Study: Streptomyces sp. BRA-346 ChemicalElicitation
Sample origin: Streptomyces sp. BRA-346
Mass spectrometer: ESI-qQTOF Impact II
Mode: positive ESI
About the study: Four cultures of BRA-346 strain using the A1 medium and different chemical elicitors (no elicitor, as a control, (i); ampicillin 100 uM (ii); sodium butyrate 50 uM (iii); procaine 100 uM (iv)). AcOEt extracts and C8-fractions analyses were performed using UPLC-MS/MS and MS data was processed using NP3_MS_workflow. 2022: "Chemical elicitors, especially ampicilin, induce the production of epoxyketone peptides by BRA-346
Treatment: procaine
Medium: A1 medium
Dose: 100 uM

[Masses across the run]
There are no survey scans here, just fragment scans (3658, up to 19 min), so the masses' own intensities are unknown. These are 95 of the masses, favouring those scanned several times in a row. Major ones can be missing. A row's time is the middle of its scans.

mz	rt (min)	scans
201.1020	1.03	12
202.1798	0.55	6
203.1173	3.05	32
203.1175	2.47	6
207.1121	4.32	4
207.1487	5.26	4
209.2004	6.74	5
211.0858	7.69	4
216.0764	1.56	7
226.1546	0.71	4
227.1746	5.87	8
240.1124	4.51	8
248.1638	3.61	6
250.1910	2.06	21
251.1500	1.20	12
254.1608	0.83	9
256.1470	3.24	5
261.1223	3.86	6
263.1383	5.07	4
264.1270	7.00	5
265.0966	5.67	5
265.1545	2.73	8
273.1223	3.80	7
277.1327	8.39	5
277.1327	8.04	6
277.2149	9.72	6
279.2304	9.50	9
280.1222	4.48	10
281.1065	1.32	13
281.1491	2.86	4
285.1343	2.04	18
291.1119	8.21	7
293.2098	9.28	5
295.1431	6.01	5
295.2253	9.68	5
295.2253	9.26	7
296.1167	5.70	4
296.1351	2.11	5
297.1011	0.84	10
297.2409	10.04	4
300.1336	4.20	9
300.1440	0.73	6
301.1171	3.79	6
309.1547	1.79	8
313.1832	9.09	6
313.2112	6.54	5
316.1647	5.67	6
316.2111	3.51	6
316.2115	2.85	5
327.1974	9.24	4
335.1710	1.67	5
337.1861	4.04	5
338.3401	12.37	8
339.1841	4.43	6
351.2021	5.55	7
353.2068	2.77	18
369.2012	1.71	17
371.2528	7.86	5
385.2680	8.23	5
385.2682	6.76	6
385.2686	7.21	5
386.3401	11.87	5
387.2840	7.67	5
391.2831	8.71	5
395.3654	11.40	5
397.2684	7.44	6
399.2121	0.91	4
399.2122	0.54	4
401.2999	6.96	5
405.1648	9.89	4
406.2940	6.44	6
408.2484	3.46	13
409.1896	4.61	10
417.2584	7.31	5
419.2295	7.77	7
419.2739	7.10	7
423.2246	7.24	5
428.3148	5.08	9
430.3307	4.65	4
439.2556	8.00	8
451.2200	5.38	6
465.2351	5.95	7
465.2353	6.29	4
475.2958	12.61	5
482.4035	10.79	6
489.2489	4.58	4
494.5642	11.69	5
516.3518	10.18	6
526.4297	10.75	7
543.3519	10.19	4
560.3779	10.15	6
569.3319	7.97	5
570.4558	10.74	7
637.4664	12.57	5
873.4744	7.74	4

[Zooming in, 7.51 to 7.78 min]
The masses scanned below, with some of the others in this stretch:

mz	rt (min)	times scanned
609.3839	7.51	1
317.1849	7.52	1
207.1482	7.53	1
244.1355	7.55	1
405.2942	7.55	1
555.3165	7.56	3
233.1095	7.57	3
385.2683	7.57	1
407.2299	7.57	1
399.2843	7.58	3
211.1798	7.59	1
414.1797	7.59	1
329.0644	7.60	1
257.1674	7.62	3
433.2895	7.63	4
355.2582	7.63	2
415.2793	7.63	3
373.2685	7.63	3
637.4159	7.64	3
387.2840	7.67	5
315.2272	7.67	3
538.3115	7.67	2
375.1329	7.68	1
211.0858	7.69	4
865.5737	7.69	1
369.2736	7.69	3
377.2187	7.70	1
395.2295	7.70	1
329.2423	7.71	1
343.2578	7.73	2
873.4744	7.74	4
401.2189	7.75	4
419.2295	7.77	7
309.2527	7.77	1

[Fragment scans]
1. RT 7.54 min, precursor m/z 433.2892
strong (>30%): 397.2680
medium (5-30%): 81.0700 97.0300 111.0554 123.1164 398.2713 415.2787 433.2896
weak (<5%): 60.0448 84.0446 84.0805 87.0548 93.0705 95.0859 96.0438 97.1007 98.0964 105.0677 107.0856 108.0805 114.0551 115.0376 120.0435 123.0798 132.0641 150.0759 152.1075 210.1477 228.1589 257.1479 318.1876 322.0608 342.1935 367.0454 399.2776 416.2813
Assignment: Tentative composition C21H41N2O7+.
Peaks: 433.2896 precursor; 415.2787 C21H39N2O6+ (H2O lost); 397.2680 C21H37N2O5+ (2 H2O lost); 123.1164 C9H15+; 111.0554 C5H7N2O+; 84.0805 C5H10N+; 81.0700 C6H9+

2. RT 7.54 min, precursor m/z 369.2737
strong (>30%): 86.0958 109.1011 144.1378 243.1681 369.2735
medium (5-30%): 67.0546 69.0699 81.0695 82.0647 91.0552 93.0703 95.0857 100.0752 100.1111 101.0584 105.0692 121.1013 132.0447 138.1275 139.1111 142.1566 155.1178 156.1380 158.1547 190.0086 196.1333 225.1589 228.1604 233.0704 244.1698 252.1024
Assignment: Tentative composition C20H37N2O4+.
Peaks: 369.2735 precursor; 243.1681 C12H23N2O3+; 228.1604 C12H22NO3+; 225.1589 C12H21N2O2+; 196.1333 C11H18NO2+; 156.1380 C9H18NO+; 155.1178 C8H15N2O+; 144.1378 C8H18NO+; 139.1111 C9H15O+; 138.1275 C9H16N+; 132.0447 C8H6NO+; 121.1013 C9H13+; 109.1011 C8H13+; 105.0692 C8H9+; 101.0584 C5H9O2+; 100.1111 C6H14N+; 100.0752 C5H10NO+; 95.0857 C7H11+; 93.0703 C7H9+; 86.0958 C5H12N+; 82.0647 C5H8N+; 81.0695 C6H9+; 69.0699 C5H9+; 67.0546 C5H7+
Chance of each structure for C20H36N2O4 [M+H]+: CC(C)CC(NC(=O)OC(C)(C)C)C(=O)NC(C=O)CC1CCCCC1: 0.22; CC(C)(C)OC(=O)NC(C(=O)N1CC2(CC1CO)CC2(C)C)C(C)(C)C: 0.05; other: 0.73

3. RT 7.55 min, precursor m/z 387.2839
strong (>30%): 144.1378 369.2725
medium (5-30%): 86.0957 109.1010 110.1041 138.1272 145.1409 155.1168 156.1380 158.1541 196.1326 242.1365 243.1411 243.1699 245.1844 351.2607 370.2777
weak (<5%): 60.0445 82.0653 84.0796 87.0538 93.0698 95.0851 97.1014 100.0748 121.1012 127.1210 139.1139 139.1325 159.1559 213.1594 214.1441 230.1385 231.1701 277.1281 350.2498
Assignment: Ion C20H39N2O5+, likely [M+H]+ of C20H38N2O5; structure open.
Peaks: 369.2725 C20H37N2O4+ (H2O lost); 351.2607 C20H35N2O3+ (2 H2O lost); 245.1844 C12H25N2O3+; 243.1699 C12H23N2O3+; 242.1365 C12H20NO4+; 231.1701 C11H23N2O3+; 230.1385 C11H20NO4+; 214.1441 C11H20NO3+; 196.1326 C11H18NO2+; 158.1541 C9H20NO+; 156.1380 C9H18NO+; 155.1168 C8H15N2O+; 144.1378 C8H18NO+; 138.1272 C9H16N+; 109.1010 C8H13+; 100.0748 C5H10NO+; 86.0957 C5H12N+

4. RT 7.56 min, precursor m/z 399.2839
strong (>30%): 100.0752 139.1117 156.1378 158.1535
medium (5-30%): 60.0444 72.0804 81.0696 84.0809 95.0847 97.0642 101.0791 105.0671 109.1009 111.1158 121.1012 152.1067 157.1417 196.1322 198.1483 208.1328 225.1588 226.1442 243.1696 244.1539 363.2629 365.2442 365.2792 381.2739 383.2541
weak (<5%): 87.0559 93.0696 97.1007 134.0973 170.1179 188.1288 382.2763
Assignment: The ion is C21H39N2O5+.
Peaks: 383.2541 C20H35N2O5+ (CH4 lost); 381.2739 C21H37N2O4+ (H2O lost); 365.2442 C20H33N2O4+; 363.2629 C21H35N2O3+ (2 H2O lost); 244.1539 C12H22NO4+; 243.1696 C12H23N2O3+; 226.1442 C12H20NO3+; 225.1588 C12H21N2O2+; 208.1328 C12H18NO2+; 198.1483 C11H20NO2+; 196.1322 C11H18NO2+; 188.1288 C9H18NO3+; 170.1179 C9H16NO2+; 158.1535 C9H20NO+; 156.1378 C9H18NO+; 152.1067 C9H14NO+; 139.1117 C9H15O+; 121.1012 C9H13+; 111.1158 C8H15+; 109.1009 C8H13+; 100.0752 C5H10NO+; 97.1007 C7H13+; 97.0642 C6H9O+; 95.0847 C7H11+; 93.0696 C7H9+; 87.0559 C3H7N2O+; 84.0809 C5H10N+; 81.0696 C6H9+; 72.0804 C4H10N+; 60.0444 C2H6NO+

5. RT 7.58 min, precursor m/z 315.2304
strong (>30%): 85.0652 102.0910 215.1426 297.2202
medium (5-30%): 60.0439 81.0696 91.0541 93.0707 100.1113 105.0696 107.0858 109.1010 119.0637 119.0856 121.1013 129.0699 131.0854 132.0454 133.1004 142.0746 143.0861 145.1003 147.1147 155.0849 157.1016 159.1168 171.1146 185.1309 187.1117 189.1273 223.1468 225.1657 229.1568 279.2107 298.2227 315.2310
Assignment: The ion is C21H31O2+.
Peaks: 315.2310 precursor; 297.2202 C21H29O+ (H2O lost); 279.2107 C21H27+ (2 H2O lost); 229.1568 C16H21O+ (C5H10O lost); 215.1426 C15H19O+; 189.1273 C13H17O+; 187.1117 C13H15O+; 185.1309 C14H17+; 159.1168 C12H15+; 157.1016 C12H13+; 155.0849 C12H11+; 145.1003 C11H13+; 143.0861 C11H11+; 133.1004 C10H13+; 131.0854 C10H11+; 129.0699 C10H9+; 121.1013 C9H13+; 119.0856 C9H11+; 109.1010 C8H13+; 107.0858 C8H11+; 105.0696 C8H9+; 93.0707 C7H9+; 91.0541 C7H7+; 85.0652 C5H9O+; 81.0696 C6H9+
Chance of each structure: 16-Dehydropregnenolone, CC(=O)C1=CCC2C3CC=C4CC(O)CCC4(C)C3CCC12C as [M+H]+: 0.16; 17alpha-hydroxypregnenolone, CC(=O)C1(O)CCC2C3CC=C4CC(O)CCC4(C)C3CCC21C as [M+H-H2O]+: 0.07; CC(=O)C1CCC2C3CC=C4CC(O)CCC4(C)C3CC(O)C12C as [M+H-H2O]+: 0.04; CC=C1C(=O)CC2C3CC=C4CC(O)CCC4(C)C3CCC12C as [M+H]+: 0.04; Pregnanetriolone, CC(O)C1(O)CCC2C3CCC4CC(O)CCC4(C)C3C(=O)CC21C as [M+H-2H2O]+: 0.03; other: 0.66

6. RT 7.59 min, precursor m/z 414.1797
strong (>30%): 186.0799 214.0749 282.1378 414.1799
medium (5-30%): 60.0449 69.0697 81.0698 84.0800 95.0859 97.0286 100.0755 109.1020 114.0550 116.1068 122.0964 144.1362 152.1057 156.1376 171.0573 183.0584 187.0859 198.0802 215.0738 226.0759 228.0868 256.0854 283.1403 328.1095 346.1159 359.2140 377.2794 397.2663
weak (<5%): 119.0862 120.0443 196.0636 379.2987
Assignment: Losses from the precursor: C5H8 to 346.1159, C5H8O4 to 282.1378. Low-mass fragments fit 122.0964 C8H12N+, 114.0550 C5H8NO2+, 109.1020 C8H13+, 95.0859 C7H11+, 84.0800 C5H10N+, 81.0698 C6H9+, 69.0697 C5H9+, 60.0449 C2H6NO+.

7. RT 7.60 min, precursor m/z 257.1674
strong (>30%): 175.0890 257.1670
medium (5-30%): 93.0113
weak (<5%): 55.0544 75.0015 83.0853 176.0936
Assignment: Ion C13H25N2OS+, likely [M+H]+ of C13H24N2OS; structure open.
Peaks: 257.1670 precursor; 175.0890 C7H15N2OS+ (C6H10 lost); 83.0853 C6H11+

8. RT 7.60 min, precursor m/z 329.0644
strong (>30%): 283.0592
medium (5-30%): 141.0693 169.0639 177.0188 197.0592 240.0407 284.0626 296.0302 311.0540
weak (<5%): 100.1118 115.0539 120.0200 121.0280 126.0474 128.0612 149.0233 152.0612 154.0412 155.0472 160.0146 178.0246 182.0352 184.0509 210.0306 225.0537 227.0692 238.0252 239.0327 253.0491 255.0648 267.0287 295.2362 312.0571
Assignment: Ion C17H13O7+, likely [M+H]+ of C17H12O7; structure open.
Peaks: 311.0540 C17H11O6+ (H2O lost); 283.0592 C16H11O5+ (CH2O2 lost); 197.0592 C13H9O2+; 177.0188 C9H5O4+; 169.0639 C12H9O+; 141.0693 C11H9+

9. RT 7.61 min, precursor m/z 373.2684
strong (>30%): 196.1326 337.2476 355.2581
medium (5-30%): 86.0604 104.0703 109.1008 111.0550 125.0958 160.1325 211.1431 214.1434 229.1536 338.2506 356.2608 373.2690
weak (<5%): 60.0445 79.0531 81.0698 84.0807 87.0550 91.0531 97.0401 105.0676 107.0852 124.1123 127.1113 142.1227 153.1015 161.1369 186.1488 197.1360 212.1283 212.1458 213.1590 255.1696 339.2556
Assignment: Ion C19H37N2O5+, likely [M+H]+ of C19H36N2O5; structure open. Likely class: Carboxylic acids and derivatives.
Peaks: 373.2690 precursor; 355.2581 C19H35N2O4+ (H2O lost); 337.2476 C19H33N2O3+ (2 H2O lost); 229.1536 C11H21N2O3+; 214.1434 C11H20NO3+; 213.1590 C11H21N2O2+; 211.1431 C11H19N2O2+; 196.1326 C11H18NO2+; 160.1325 C8H18NO2+; 125.0958 C8H13O+; 111.0550 C5H7N2O+; 109.1008 C8H13+; 104.0703 C4H10NO2+; 86.0604 C4H8NO+; 81.0698 C6H9+; 60.0445 C2H6NO+

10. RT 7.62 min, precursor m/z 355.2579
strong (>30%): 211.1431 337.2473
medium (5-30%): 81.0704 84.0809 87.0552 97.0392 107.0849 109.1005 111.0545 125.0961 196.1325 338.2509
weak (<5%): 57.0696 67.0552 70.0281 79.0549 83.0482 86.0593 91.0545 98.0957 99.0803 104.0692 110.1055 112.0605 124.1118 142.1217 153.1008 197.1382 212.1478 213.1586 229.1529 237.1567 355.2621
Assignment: Appears at about the same time as scan 9, and the two masses fit one molecule, C19H36N2O5, as [M+H]+ there and [M+H-H2O]+ here. The ion is then C19H35N2O4+.
Peaks: 355.2621 precursor; 337.2473 C19H33N2O3+ (H2O lost); 211.1431 C11H19N2O2+; 196.1325 C11H18NO2+; 125.0961 C8H13O+; 111.0545 C5H7N2O+; 109.1005 C8H13+; 107.0849 C8H11+; 97.0392 C4H5N2O+; 87.0552 C3H7N2O+; 84.0809 C5H10N+; 81.0704 C6H9+

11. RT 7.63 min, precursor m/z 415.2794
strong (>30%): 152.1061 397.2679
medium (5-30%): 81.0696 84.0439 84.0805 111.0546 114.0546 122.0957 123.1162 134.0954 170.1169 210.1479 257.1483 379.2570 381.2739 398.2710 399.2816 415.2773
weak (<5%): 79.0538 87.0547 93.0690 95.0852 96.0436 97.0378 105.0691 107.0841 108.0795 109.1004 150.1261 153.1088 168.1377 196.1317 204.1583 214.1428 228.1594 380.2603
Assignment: Ion C21H39N2O6+, likely [M+H]+ of C21H38N2O6; structure open.
Peaks: 415.2773 precursor; 397.2679 C21H37N2O5+ (H2O lost); 379.2570 C21H35N2O4+ (2 H2O lost); 257.1483 C12H21N2O4+; 210.1479 C12H20NO2+; 196.1317 C11H18NO2+; 170.1169 C9H16NO2+; 152.1061 C9H14NO+; 134.0954 C9H12N+; 123.1162 C9H15+; 122.0957 C8H12N+; 114.0546 C5H8NO2+; 111.0546 C5H7N2O+; 84.0805 C5H10N+; 84.0439 C4H6NO+; 81.0696 C6H9+
Chance of each structure for C21H38N2O6 [M+H]+: Epopromycin B, CC(C)CCCCCC(=O)NC(CO)C(=O)NC(CC(C)C)C(=O)C1(CO)CO1: 0.31; other: 0.69

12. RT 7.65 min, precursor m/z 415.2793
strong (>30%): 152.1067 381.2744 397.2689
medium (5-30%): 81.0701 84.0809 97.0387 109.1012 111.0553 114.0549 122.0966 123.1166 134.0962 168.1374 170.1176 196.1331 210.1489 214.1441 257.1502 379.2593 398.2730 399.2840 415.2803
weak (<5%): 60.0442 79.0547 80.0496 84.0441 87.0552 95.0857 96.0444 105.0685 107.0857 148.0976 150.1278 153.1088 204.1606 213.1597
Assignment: Ion C21H39N2O6+, likely [M+H]+ of C21H38N2O6; structure open.
Peaks: 415.2803 precursor; 397.2689 C21H37N2O5+ (H2O lost); 379.2593 C21H35N2O4+ (2 H2O lost); 257.1502 C12H21N2O4+; 214.1441 C11H20NO3+; 210.1489 C12H20NO2+; 196.1331 C11H18NO2+; 170.1176 C9H16NO2+; 168.1374 C10H18NO+; 152.1067 C9H14NO+; 150.1278 C10H16N+; 134.0962 C9H12N+; 123.1166 C9H15+; 122.0966 C8H12N+; 114.0549 C5H8NO2+; 111.0553 C5H7N2O+; 109.1012 C8H13+; 97.0387 C4H5N2O+; 95.0857 C7H11+; 84.0809 C5H10N+; 81.0701 C6H9+
Chance of each structure for C21H38N2O6 [M+H]+: Epopromycin B, CC(C)CCCCCC(=O)NC(CO)C(=O)NC(CC(C)C)C(=O)C1(CO)CO1: 0.31; other: 0.69

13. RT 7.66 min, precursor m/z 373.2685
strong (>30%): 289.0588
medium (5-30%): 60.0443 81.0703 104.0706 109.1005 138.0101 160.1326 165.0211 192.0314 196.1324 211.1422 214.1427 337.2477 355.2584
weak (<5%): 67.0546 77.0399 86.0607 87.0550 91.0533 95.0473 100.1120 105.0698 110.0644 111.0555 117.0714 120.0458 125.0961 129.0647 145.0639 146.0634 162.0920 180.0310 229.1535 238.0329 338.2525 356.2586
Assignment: Tentative composition C19H37N2O5+.

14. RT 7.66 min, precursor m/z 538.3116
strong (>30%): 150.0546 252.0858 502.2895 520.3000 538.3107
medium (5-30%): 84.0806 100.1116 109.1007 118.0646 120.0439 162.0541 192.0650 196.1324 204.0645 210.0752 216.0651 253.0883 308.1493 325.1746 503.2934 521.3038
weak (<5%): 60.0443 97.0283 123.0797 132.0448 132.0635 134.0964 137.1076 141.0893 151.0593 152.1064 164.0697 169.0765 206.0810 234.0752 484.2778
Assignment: Losses from the precursor: H2O to 520.3000, 2 H2O to 502.2895. Low-mass fragments fit 118.0646 C8H8N+, 109.1007 C8H13+, 100.1116 C6H14N+, 84.0806 C5H10N+.

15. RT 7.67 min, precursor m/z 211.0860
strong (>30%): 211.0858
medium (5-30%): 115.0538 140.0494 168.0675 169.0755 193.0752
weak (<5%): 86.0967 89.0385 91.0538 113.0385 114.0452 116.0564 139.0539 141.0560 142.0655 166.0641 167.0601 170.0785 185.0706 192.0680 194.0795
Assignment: [M+H]+ of C13H10N2O; a weak lead is 1-acetyl beta carboline, CC(=O)c1nccc2c1[nH]c1ccccc12 or something close to it.
Peaks: 211.0858 precursor; 193.0752 C13H9N2+ (H2O lost); 192.0680 C13H8N2+•; 185.0706 C11H9N2O+ (C2H2 lost); 169.0755 C11H9N2+ (C2H2O lost); 168.0675 C11H8N2+•; 167.0601 C11H7N2+ (C2H4O lost); 142.0655 C10H8N+ (C3H3NO lost); 140.0494 C10H6N+ (C3H5NO lost); 139.0539 C11H7+ (C2H4N2O lost); 115.0538 C9H7+ (C4H4N2O lost)
Chance of each structure for C13H10N2O [M+H]+: 1-acetyl beta carboline, CC(=O)c1nccc2c1[nH]c1ccccc12: 0.48; 1-(1H-perimidin-2-yl)ethanone, CC(=O)C1=Nc2cccc3cccc(c23)N1: 0.06; 1-(9H-pyrido[3,4-b]indol-4-yl)ethanone, CC(=O)c1cncc2[nH]c3ccccc3c12: 0.03; other: 0.43

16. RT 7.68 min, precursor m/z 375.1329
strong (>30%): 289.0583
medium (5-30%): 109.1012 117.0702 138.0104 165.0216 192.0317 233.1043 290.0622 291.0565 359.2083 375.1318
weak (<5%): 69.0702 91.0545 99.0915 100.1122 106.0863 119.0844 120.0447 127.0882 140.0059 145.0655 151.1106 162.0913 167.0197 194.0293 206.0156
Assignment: Tentative formulas, best first: C22H19N2O4+ 0.39. Low-mass fragments fit 117.0702 C9H9+, 109.1012 C8H13+.

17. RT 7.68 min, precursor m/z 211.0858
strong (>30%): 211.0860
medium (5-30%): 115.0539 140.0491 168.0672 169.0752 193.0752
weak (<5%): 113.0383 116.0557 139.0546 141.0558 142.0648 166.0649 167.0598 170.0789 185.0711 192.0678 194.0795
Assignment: [M+H]+ of C13H10N2O; a weak lead is 1-acetyl beta carboline, CC(=O)c1nccc2c1[nH]c1ccccc12 or something close to it.
Peaks: 211.0860 precursor; 193.0752 C13H9N2+ (H2O lost); 169.0752 C11H9N2+ (C2H2O lost); 168.0672 C11H8N2+•; 167.0598 C11H7N2+ (C2H4O lost); 166.0649 C12H8N+ (CH3NO lost); 142.0648 C10H8N+ (C3H3NO lost); 140.0491 C10H6N+ (C3H5NO lost); 139.0546 C11H7+ (C2H4N2O lost); 115.0539 C9H7+ (C4H4N2O lost)
Chance of each structure for C13H10N2O [M+H]+: 1-acetyl beta carboline, CC(=O)c1nccc2c1[nH]c1ccccc12: 0.48; 1-(1H-perimidin-2-yl)ethanone, CC(=O)C1=Nc2cccc3cccc(c23)N1: 0.06; 1-(9H-pyrido[3,4-b]indol-4-yl)ethanone, CC(=O)c1cncc2[nH]c3ccccc3c12: 0.03; other: 0.43

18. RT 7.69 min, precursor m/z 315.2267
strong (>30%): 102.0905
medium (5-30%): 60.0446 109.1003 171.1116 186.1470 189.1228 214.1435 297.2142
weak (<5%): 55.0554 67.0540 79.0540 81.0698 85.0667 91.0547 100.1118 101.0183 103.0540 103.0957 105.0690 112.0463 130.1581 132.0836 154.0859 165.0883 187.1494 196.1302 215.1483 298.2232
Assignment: Ion C16H31N2O4+, likely [M+H]+ of C16H30N2O4; structure open. Likely class: Carboxylic acids and derivatives.
Peaks: 297.2142 C16H29N2O3+ (H2O lost); 214.1435 C11H20NO3+; 189.1228 C8H17N2O3+; 186.1470 C10H20NO2+; 171.1116 C8H15N2O2+; 109.1003 C8H13+; 102.0905 C5H12NO+; 60.0446 C2H6NO+

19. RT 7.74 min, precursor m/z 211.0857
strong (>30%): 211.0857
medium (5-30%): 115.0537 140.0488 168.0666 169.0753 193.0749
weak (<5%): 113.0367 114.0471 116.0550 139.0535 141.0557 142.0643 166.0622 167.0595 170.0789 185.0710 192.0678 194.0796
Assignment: [M+H]+ of C13H10N2O; a weak lead is 1-acetyl beta carboline, CC(=O)c1nccc2c1[nH]c1ccccc12 or something close to it.
Peaks: 211.0857 precursor; 193.0749 C13H9N2+ (H2O lost); 169.0753 C11H9N2+ (C2H2O lost); 168.0666 C11H8N2+•; 167.0595 C11H7N2+ (C2H4O lost); 142.0643 C10H8N+ (C3H3NO lost); 140.0488 C10H6N+ (C3H5NO lost); 139.0535 C11H7+ (C2H4N2O lost); 115.0537 C9H7+ (C4H4N2O lost)
Chance of each structure for C13H10N2O [M+H]+: 1-acetyl beta carboline, CC(=O)c1nccc2c1[nH]c1ccccc12: 0.48; 1-(1H-perimidin-2-yl)ethanone, CC(=O)C1=Nc2cccc3cccc(c23)N1: 0.06; 1-(9H-pyrido[3,4-b]indol-4-yl)ethanone, CC(=O)c1cncc2[nH]c3ccccc3c12: 0.03; other: 0.43

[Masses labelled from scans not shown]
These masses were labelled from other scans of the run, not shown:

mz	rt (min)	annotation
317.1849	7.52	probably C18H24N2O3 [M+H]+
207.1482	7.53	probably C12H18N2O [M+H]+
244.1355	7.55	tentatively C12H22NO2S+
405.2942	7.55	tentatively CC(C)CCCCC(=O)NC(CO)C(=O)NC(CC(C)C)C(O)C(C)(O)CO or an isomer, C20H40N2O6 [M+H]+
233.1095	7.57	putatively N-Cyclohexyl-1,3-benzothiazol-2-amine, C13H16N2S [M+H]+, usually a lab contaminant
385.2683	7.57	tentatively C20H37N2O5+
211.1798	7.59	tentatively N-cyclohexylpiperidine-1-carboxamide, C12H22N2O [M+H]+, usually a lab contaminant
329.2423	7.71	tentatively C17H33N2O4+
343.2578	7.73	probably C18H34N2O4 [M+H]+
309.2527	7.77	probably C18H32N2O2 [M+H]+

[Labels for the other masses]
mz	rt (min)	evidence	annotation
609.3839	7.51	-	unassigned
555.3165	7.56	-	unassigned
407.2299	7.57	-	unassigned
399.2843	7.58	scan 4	C21H39N2O5+
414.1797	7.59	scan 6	unassigned
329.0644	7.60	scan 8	probably C17H12O7 [M+H]+
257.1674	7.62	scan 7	probably C13H24N2OS [M+H]+
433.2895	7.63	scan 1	tentatively C21H41N2O7+
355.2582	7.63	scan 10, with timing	probably [M+H-H2O]+ of the molecule that gives 373.2685 (C19H36N2O5)
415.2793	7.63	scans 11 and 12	probably C21H38N2O6 [M+H]+
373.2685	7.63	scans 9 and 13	probably C19H36N2O5 [M+H]+
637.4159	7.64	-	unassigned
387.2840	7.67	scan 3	probably C20H38N2O5 [M+H]+
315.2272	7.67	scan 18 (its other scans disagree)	probably C16H30N2O4 [M+H]+
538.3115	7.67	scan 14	unassigned
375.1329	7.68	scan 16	unassigned
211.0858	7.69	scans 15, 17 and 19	tentatively 1-acetyl beta carboline or an isomer, C13H10N2O [M+H]+
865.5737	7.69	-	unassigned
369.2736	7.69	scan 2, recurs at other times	tentatively C20H37N2O4+ (perhaps background, or a peak's tail)
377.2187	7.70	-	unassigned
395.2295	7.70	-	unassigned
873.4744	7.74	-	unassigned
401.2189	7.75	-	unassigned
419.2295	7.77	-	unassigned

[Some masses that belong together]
- At 7.63 min, 2 masses probably come from one molecule, C19H36N2O5: 373.2685 [M+H]+ and 355.2582 [M+H-H2O]+.